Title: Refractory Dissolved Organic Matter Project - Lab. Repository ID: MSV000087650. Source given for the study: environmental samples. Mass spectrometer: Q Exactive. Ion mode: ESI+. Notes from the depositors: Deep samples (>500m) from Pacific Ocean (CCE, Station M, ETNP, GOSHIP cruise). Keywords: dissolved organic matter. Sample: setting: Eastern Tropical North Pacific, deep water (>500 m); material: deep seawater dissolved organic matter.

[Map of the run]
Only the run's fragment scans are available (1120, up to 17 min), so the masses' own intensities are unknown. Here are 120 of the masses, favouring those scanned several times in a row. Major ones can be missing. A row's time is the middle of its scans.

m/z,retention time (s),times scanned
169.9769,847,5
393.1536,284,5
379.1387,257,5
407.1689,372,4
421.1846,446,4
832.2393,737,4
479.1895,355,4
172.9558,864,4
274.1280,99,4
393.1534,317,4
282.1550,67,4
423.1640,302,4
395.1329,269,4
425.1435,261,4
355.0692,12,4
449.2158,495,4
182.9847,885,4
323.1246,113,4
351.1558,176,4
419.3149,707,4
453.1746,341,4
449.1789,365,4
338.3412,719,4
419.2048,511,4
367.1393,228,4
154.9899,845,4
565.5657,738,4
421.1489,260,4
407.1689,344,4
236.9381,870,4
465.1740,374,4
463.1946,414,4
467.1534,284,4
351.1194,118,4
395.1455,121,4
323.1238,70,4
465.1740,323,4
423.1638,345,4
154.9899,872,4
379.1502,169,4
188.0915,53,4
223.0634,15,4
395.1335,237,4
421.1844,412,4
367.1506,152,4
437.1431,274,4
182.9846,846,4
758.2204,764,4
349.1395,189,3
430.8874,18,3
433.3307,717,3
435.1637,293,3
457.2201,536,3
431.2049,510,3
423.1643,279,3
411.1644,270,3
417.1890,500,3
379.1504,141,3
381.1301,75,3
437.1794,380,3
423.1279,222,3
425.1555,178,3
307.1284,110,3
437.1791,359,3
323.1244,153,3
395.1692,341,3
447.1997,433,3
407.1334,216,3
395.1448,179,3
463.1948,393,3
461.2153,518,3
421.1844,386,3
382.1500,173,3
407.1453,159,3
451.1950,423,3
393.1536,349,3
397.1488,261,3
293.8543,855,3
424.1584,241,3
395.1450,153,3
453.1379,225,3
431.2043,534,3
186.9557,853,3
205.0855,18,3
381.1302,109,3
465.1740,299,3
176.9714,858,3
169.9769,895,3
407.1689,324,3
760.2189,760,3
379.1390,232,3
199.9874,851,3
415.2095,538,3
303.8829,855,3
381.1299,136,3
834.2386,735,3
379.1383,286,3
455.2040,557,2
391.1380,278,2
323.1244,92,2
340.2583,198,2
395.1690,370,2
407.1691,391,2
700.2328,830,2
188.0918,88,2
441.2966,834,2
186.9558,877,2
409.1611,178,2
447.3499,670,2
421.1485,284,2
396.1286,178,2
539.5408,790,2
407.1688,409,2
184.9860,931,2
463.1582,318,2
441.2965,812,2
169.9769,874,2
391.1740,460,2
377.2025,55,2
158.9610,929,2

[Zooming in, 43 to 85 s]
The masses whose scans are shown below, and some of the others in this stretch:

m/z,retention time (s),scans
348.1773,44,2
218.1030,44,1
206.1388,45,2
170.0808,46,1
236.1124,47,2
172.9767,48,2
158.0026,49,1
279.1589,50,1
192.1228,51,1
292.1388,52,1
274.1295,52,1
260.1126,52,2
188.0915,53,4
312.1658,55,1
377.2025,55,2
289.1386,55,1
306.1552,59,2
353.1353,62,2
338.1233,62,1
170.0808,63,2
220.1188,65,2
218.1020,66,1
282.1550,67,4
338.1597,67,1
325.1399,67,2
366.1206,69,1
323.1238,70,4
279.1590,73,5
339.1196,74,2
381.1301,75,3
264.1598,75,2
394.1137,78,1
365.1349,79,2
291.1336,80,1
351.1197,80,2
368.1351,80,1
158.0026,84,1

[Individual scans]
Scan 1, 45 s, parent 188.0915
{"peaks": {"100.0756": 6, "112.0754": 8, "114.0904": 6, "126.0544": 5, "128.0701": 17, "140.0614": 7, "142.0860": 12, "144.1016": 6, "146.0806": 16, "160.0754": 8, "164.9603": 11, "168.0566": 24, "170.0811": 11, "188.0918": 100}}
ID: C8H14NO4+; most likely C8H13NO4 as [M+H]+. No structure assigned. Estimated probability 0.78.
Assigned peaks: 100.0756 C5H10NO+ loss of C3H4O3; 112.0754 C6H10NO+ loss of C2H4O3; 114.0904 C6H12NO+ loss of C2H2O3; 126.0544 C6H8NO2+ loss of C2H6O2; 128.0701 C6H10NO2+ loss of C2H4O2; 142.0860 C7H12NO2+ loss of CH2O2; 144.1016 C7H14NO2+ loss of CO2; 146.0806 C6H12NO3+ loss of C2H2O; 170.0811 C8H12NO3+ loss of H2O; 188.0918 C8H14NO4+ (precursor)

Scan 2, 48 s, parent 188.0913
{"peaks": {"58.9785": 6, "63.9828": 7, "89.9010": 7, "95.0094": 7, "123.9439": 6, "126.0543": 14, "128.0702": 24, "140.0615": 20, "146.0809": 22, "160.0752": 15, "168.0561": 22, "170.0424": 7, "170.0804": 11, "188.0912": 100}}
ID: C8H14NO4+; most likely C8H13NO4 as [M+H]+. No structure assigned.

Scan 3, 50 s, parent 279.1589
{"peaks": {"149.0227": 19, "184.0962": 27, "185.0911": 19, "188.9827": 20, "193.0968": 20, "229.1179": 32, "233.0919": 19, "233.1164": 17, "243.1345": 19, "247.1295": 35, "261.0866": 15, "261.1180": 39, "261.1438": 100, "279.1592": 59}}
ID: Best ion formula, uncertain: C16H23O4+.

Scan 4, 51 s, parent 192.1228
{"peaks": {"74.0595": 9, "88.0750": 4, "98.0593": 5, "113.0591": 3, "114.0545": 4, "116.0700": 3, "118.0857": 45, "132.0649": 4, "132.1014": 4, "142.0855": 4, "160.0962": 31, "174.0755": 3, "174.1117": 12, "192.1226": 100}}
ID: C8H18NO4+; most likely C8H17NO4 as [M+H]+. No structure assigned. Estimated probability 0.87.
Assigned peaks: 74.0595 C3H8NO+ loss of C5H10O3; 88.0750 C4H10NO+ loss of C4H8O3; 98.0593 C5H8NO+; 113.0591 C6H9O2+; 114.0545 C5H8NO2+; 116.0700 C5H10NO2+ loss of C3H8O2; 118.0857 C5H12NO2+ loss of C3H6O2; 132.0649 C5H10NO3+ loss of C3H8O; 132.1014 C6H14NO2+ loss of C2H4O2; 142.0855 C7H12NO2+; 160.0962 C7H14NO3+ loss of CH4O; 174.1117 C8H16NO3+ loss of H2O; 192.1226 C8H18NO4+ (precursor)

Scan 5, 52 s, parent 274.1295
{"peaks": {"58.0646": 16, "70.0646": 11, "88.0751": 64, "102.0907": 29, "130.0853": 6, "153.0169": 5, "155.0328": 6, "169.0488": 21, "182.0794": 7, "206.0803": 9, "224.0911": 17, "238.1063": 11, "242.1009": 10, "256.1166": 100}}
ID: Low-mass fragments fit 102.0907 C5H12NO+, 88.0751 C4H10NO+, 70.0646 C4H8N+, 58.0646 C3H8N+.

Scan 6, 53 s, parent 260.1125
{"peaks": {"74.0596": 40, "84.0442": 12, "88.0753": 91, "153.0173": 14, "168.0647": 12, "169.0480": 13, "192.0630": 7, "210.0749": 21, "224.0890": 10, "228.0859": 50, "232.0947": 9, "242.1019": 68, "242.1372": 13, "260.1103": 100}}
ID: Formula only (level 4): ion C11H18NO6+; adduct uncertain.
Assigned peaks: 74.0596 C3H8NO+ loss of C8H10O5; 84.0442 C4H6NO+ loss of C7H12O5; 88.0753 C4H10NO+ loss of C7H8O5; 168.0647 C8H10NO3+ loss of C3H8O3; 169.0480 C8H9O4+ loss of C3H9NO2; 210.0749 C10H12NO4+; 228.0859 C10H14NO5+ loss of CH4O; 242.1019 C11H16NO5+ loss of H2O; 260.1103 C11H18NO6+ (precursor)

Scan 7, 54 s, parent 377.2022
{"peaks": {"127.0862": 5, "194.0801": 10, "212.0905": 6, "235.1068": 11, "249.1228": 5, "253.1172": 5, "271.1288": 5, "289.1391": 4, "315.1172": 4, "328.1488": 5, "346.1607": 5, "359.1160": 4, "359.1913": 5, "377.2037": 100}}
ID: Ion C15H29N4O7+; neutral C15H28N4O7, RDBE 4; structure open.
Assigned peaks: 127.0862 C6H11N2O+; 194.0801 C10H12NO3+; 212.0905 C10H14NO4+ loss of C5H15N3O3; 235.1068 C12H15N2O3+; 249.1228 C13H17N2O3+; 253.1172 C12H17N2O4+; 271.1288 C12H19N2O5+ loss of C3H10N2O2; 289.1391 C12H21N2O6+ loss of C3H8N2O; 328.1488 C14H22N3O6+; 346.1607 C14H24N3O7+ loss of CH5N; 359.1913 C15H27N4O6+ loss of H2O; 377.2037 C15H29N4O7+ (precursor)

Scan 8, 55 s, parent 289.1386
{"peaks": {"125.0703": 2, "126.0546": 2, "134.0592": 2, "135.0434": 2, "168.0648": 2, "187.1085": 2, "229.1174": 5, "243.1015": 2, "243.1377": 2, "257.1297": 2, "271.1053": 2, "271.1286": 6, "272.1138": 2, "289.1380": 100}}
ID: Best ion formula, uncertain: C12H21N2O6+. Estimated probability 0.89.
Assigned peaks: 125.0703 C6H9N2O+ loss of C6H12O5; 126.0546 C6H8NO2+ loss of C6H13NO4; 134.0592 C8H8NO+; 135.0434 C8H7O2+; 168.0648 C8H10NO3+ loss of C4H11NO3; 229.1174 C10H17N2O4+ loss of C2H4O2; 271.1286 C12H19N2O5+ loss of H2O; 289.1380 C12H21N2O6+ (precursor)

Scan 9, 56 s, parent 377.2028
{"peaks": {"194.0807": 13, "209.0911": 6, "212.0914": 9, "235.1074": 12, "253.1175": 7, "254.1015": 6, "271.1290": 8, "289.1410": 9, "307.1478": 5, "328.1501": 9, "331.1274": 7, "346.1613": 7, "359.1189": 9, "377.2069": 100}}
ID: Candidate ion formulas, none certain: C15H29N4O7+, score 0.09.

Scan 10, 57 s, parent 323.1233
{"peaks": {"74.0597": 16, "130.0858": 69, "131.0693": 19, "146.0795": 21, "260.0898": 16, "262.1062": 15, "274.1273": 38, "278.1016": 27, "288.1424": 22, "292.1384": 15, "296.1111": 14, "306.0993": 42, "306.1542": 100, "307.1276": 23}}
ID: Composition C15H19N2O6+; not identified further. A better scan would help confirm this.

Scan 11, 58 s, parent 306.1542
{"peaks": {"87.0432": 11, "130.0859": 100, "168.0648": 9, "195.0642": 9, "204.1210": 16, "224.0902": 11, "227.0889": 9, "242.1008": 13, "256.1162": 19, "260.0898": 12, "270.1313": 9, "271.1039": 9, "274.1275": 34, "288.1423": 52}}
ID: Best ion formula, uncertain: C13H24NO7+. This ion alone may not settle the call. Estimated probability 0.76.
Assigned peaks: 87.0432 C4H7O2+; 130.0859 C6H12NO2+ loss of C7H12O5; 168.0648 C8H10NO3+; 195.0642 C10H11O4+; 224.0902 C11H14NO4+; 242.1008 C11H16NO5+; 256.1162 C12H18NO5+; 274.1275 C12H20NO6+ loss of CH4O; 288.1423 C13H22NO6+ loss of H2O

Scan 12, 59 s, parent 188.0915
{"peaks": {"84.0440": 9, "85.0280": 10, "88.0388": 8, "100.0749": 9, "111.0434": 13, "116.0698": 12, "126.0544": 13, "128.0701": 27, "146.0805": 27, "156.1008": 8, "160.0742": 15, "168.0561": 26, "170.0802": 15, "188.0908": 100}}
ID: Composition C8H14NO4+; not identified further. Estimated probability 1.00.
Assigned peaks: 84.0440 C4H6NO+ loss of C4H8O3; 85.0280 C4H5O2+ loss of C4H9NO2; 88.0388 C3H6NO2+ loss of C5H8O2; 100.0749 C5H10NO+ loss of C3H4O3; 111.0434 C6H7O2+ loss of C2H7NO2; 116.0698 C5H10NO2+ loss of C3H4O2; 126.0544 C6H8NO2+ loss of C2H6O2; 128.0701 C6H10NO2+ loss of C2H4O2; 146.0805 C6H12NO3+ loss of C2H2O; 170.0802 C8H12NO3+ loss of H2O; 188.0908 C8H14NO4+ (precursor)

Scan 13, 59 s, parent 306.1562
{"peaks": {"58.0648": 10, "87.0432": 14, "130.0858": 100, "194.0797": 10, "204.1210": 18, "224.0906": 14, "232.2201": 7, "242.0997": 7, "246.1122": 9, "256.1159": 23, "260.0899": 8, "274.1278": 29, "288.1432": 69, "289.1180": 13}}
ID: Low-mass fragments fit 130.0858 C6H12NO2+, 87.0432 C4H7O2+, 58.0648 C3H8N+.

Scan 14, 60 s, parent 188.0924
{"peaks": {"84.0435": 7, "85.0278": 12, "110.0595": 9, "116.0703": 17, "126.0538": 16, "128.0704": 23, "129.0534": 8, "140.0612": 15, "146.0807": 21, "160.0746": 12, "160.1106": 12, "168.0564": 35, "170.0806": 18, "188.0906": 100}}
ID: Composition C8H14NO4+; not identified further. Estimated probability 1.00.
Assigned peaks: 84.0435 C4H6NO+ loss of C4H8O3; 85.0278 C4H5O2+ loss of C4H9NO2; 110.0595 C6H8NO+ loss of C2H6O3; 116.0703 C5H10NO2+ loss of C3H4O2; 126.0538 C6H8NO2+ loss of C2H6O2; 128.0704 C6H10NO2+ loss of C2H4O2; 129.0534 C6H9O3+ loss of C2H5NO; 146.0807 C6H12NO3+ loss of C2H2O; 170.0806 C8H12NO3+ loss of H2O; 188.0906 C8H14NO4+ (precursor)

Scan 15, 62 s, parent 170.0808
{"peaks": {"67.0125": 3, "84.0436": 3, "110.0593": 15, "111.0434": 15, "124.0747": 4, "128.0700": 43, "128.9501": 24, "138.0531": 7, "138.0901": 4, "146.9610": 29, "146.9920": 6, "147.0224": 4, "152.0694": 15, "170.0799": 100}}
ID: Composition C8H12NO3+; not identified further. Estimated probability 1.00.
Assigned peaks: 84.0436 C4H6NO+ loss of C4H6O2; 110.0593 C6H8NO+ loss of C2H4O2; 111.0434 C6H7O2+ loss of C2H5NO; 124.0747 C7H10NO+ loss of CH2O2; 128.0700 C6H10NO2+ loss of C2H2O; 152.0694 C8H10NO2+ loss of H2O; 170.0799 C8H12NO3+ (precursor)

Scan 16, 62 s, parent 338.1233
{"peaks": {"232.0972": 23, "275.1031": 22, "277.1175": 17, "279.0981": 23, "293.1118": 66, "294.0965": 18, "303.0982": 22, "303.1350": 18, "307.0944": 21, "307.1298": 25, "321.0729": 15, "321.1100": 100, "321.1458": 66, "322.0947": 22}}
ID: Likely metal adduct ion. Estimated probability 0.65.

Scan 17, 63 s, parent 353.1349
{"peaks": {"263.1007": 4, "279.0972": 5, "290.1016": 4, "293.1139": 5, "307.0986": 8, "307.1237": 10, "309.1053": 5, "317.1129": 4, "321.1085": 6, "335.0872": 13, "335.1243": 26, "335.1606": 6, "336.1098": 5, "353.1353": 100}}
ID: Precursor loses H2O to 335.1243, CH4O to 321.1085, 2 H2O to 317.1129, C2H4O2 to 293.1139.

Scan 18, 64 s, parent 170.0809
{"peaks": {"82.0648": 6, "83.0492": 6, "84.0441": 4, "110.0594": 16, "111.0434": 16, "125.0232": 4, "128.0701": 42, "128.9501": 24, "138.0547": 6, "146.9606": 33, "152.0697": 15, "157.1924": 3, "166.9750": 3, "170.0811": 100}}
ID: Composition C8H12NO3+; not identified further. Estimated probability 1.00.
Assigned peaks: 82.0648 C5H8N+ loss of C3H4O3; 83.0492 C5H7O+ loss of C3H5NO2; 84.0441 C4H6NO+ loss of C4H6O2; 110.0594 C6H8NO+ loss of C2H4O2; 111.0434 C6H7O2+ loss of C2H5NO; 125.0232 C6H5O3+ loss of C2H7N; 128.0701 C6H10NO2+ loss of C2H2O; 138.0547 C7H8NO2+ loss of CH4O; 152.0697 C8H10NO2+ loss of H2O; 170.0811 C8H12NO3+ (precursor)

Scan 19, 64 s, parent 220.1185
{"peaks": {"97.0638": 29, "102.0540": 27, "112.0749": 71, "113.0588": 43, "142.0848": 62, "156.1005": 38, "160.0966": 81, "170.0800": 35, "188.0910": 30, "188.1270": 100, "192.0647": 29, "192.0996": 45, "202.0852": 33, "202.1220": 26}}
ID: Best ion formula, uncertain: C9H18NO5+. A better scan would help confirm this. Estimated probability 0.72.
Assigned peaks: 97.0638 C6H9O+ loss of C3H9NO4; 102.0540 C4H8NO2+ loss of C5H10O3; 112.0749 C6H10NO+ loss of C3H8O4; 113.0588 C6H9O2+ loss of C3H9NO3; 142.0848 C7H12NO2+ loss of C2H6O3; 156.1005 C8H14NO2+ loss of CH2O2 + H2O; 160.0966 C7H14NO3+ loss of C2H4O2; 170.0800 C8H12NO3+; 188.0910 C8H14NO4+ loss of CH4O

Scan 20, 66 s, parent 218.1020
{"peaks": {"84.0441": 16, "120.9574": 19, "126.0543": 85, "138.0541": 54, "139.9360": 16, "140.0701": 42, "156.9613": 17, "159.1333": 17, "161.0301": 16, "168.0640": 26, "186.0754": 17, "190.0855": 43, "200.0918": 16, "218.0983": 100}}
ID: Best ion formula, uncertain: C9H16NO5+. Estimated probability 0.77.
Chance of each structure: COCC1OC(O)C(NC(C)=O)C(O)C1O as [M+H-H2O]+, p=17%; COC1C(O)C(CO)OC(O)C1NC(C)=O as [M+H-H2O]+, p=9%; COC1OC2COC(C2O)C1NC(C)=O as [M+H]+, p=8%; Methyl 2-acetamido-2-deoxy-glucopyranoside, COC1OC(CO)C(O)C(O)C1NC(C)=O as [M+H-H2O]+, p=5%; something else, p=61%
Assigned peaks: 84.0441 C4H6NO+ loss of C5H10O4; 126.0543 C6H8NO2+ loss of C3H8O3; 138.0541 C7H8NO2+; 140.0701 C7H10NO2+ loss of C2H6O3; 168.0640 C8H10NO3+; 186.0754 C8H12NO4+ loss of CH4O; 200.0918 C9H14NO4+ loss of H2O

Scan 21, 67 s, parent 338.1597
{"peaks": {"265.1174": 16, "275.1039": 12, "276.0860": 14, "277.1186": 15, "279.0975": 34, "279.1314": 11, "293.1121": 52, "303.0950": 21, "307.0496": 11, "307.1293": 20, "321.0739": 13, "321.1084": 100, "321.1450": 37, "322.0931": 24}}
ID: Likely metal adduct ion. Estimated probability 0.75.

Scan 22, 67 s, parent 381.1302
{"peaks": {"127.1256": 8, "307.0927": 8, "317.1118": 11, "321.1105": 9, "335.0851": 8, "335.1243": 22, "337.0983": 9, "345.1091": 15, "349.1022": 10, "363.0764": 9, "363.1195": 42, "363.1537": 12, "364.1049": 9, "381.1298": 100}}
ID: Best ion formula, uncertain: C20H22NaO6+.

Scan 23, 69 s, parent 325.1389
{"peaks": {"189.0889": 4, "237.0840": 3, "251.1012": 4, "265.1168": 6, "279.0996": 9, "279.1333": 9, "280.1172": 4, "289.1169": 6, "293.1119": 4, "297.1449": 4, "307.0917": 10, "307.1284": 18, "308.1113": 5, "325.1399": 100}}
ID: Best ion formula, uncertain: C15H21N2O6+. Estimated probability 0.81.
Assigned peaks: 251.1012 C12H15N2O4+ loss of C3H6O2; 265.1168 C13H17N2O4+ loss of C2H4O2; 279.1333 C14H19N2O4+ loss of CH2O2; 280.1172 C14H18NO5+ loss of CH3NO; 289.1169 C15H17N2O4+ loss of 2 H2O; 293.1119 C14H17N2O5+ loss of CH4O; 307.1284 C15H19N2O5+ loss of H2O; 308.1113 C15H18NO6+ loss of NH3; 325.1399 C15H21N2O6+ (precursor)

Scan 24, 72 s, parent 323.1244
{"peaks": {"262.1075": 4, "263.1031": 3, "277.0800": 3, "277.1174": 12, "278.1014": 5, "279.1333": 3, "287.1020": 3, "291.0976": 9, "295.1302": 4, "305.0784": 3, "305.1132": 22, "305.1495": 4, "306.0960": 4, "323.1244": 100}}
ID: Precursor loses H2O to 305.1132, CH4O to 291.0976, CH3NO to 278.1014, CH2O2 to 277.1174.

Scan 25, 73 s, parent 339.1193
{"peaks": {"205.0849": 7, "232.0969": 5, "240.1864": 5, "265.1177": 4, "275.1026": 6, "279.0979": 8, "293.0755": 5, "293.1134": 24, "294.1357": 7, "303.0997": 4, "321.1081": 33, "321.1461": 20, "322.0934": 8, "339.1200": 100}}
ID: Best ion formula, uncertain: C16H15N6O3+. Estimated probability 0.58.
Chance of each structure for C16H14N6O3 [M+H]+: NC(=NO)c1ccc(-c2ccc(-c3ccc(C(N)=NO)cn3)o2)nc1, p=13%; CCc1cc(NC=O)cc2c1-n1cnc(C(=O)O)c1Cn1ncnc1-2, p=3%; something else, p=84%
Assigned peaks: 205.0849 C12H13O3+ loss of C4H2N6; 265.1177 C14H13N6+ loss of C2H2O3; 275.1026 C15H11N6+ loss of CH2O2 + H2O; 279.0979 C14H11N6O+ loss of C2H4O2; 293.1134 C15H13N6O+ loss of CH2O2; 321.1081 C16H13N6O2+ loss of H2O; 322.0934 C16H12N5O3+ loss of NH3; 339.1200 C16H15N6O3+ (precursor)

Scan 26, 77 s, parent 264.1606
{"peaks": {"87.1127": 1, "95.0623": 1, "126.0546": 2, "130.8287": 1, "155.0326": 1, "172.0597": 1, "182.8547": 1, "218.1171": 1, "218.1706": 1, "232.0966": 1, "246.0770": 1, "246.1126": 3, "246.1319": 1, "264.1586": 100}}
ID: Precursor loses C2H6O to 218.1171. Low-mass fragments fit 126.0546 C6H8NO2+.

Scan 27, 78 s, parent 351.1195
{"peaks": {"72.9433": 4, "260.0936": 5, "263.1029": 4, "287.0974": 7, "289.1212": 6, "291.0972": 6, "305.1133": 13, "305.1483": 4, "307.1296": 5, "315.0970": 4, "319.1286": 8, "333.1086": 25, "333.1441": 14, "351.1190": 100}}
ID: Precursor loses H2O to 333.1086, CO2 to 307.1296, CH2O2 to 305.1133, C2H4O2 to 291.0972.

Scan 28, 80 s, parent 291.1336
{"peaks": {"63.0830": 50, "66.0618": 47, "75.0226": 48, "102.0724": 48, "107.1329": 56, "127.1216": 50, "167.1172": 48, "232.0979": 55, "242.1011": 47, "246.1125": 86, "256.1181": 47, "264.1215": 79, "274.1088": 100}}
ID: Best ion formula, uncertain: C15H19N2O4+. A better scan would help confirm this.

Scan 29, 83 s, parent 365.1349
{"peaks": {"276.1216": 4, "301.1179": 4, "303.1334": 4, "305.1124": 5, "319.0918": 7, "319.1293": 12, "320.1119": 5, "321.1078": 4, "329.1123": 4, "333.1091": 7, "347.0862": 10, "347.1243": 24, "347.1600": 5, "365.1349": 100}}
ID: Likely metal adduct ion. Estimated probability 0.54.

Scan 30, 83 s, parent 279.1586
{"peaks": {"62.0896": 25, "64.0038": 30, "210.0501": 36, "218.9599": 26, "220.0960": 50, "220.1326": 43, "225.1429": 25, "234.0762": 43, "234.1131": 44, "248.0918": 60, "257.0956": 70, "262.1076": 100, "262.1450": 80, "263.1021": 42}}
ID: Composition C16H23O4+; not identified further. A better scan would help confirm this. Some main peaks are unassigned, so the spectrum may be mixed.

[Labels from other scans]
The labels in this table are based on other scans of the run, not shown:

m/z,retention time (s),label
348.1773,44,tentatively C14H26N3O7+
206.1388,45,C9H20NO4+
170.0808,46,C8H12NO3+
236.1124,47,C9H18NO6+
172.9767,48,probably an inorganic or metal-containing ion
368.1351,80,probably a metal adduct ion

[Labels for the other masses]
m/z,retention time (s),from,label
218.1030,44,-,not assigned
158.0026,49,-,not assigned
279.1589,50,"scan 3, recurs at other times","tentatively C16H23O4+ (perhaps background, or a peak's tail)"
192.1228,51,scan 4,probably C8H17NO4 [M+H]+
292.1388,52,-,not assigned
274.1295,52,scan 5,not assigned
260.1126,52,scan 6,C11H18NO6+
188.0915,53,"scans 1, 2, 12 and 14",probably C8H13NO4 [M+H]+
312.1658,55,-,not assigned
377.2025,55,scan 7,C15H29N4O7+
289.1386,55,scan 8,tentatively C12H21N2O6+
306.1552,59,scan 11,tentatively C13H24NO7+
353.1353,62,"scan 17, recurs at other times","not assigned (perhaps background, or a peak's tail)"
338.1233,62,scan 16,probably a metal adduct ion
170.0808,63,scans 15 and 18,C8H12NO3+
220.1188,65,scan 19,tentatively C9H18NO5+
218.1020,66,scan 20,tentatively C9H16NO5+
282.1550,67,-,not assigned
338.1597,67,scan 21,probably a metal adduct ion
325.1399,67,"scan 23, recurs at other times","tentatively C15H21N2O6+ (perhaps background, or a peak's tail)"
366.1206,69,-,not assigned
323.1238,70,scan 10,probably C15H19N2O6+
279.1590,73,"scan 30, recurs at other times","probably C16H23O4+ (the spectrum may be mixed) (perhaps background, or a peak's tail)"
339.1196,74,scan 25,tentatively C16H15N6O3+
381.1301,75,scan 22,tentatively C20H22NaO6+
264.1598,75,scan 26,not assigned
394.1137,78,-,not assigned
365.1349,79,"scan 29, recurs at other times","probably a metal adduct ion (perhaps background, or a peak's tail)"
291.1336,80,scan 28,tentatively C15H19N2O4+
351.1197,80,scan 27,not assigned
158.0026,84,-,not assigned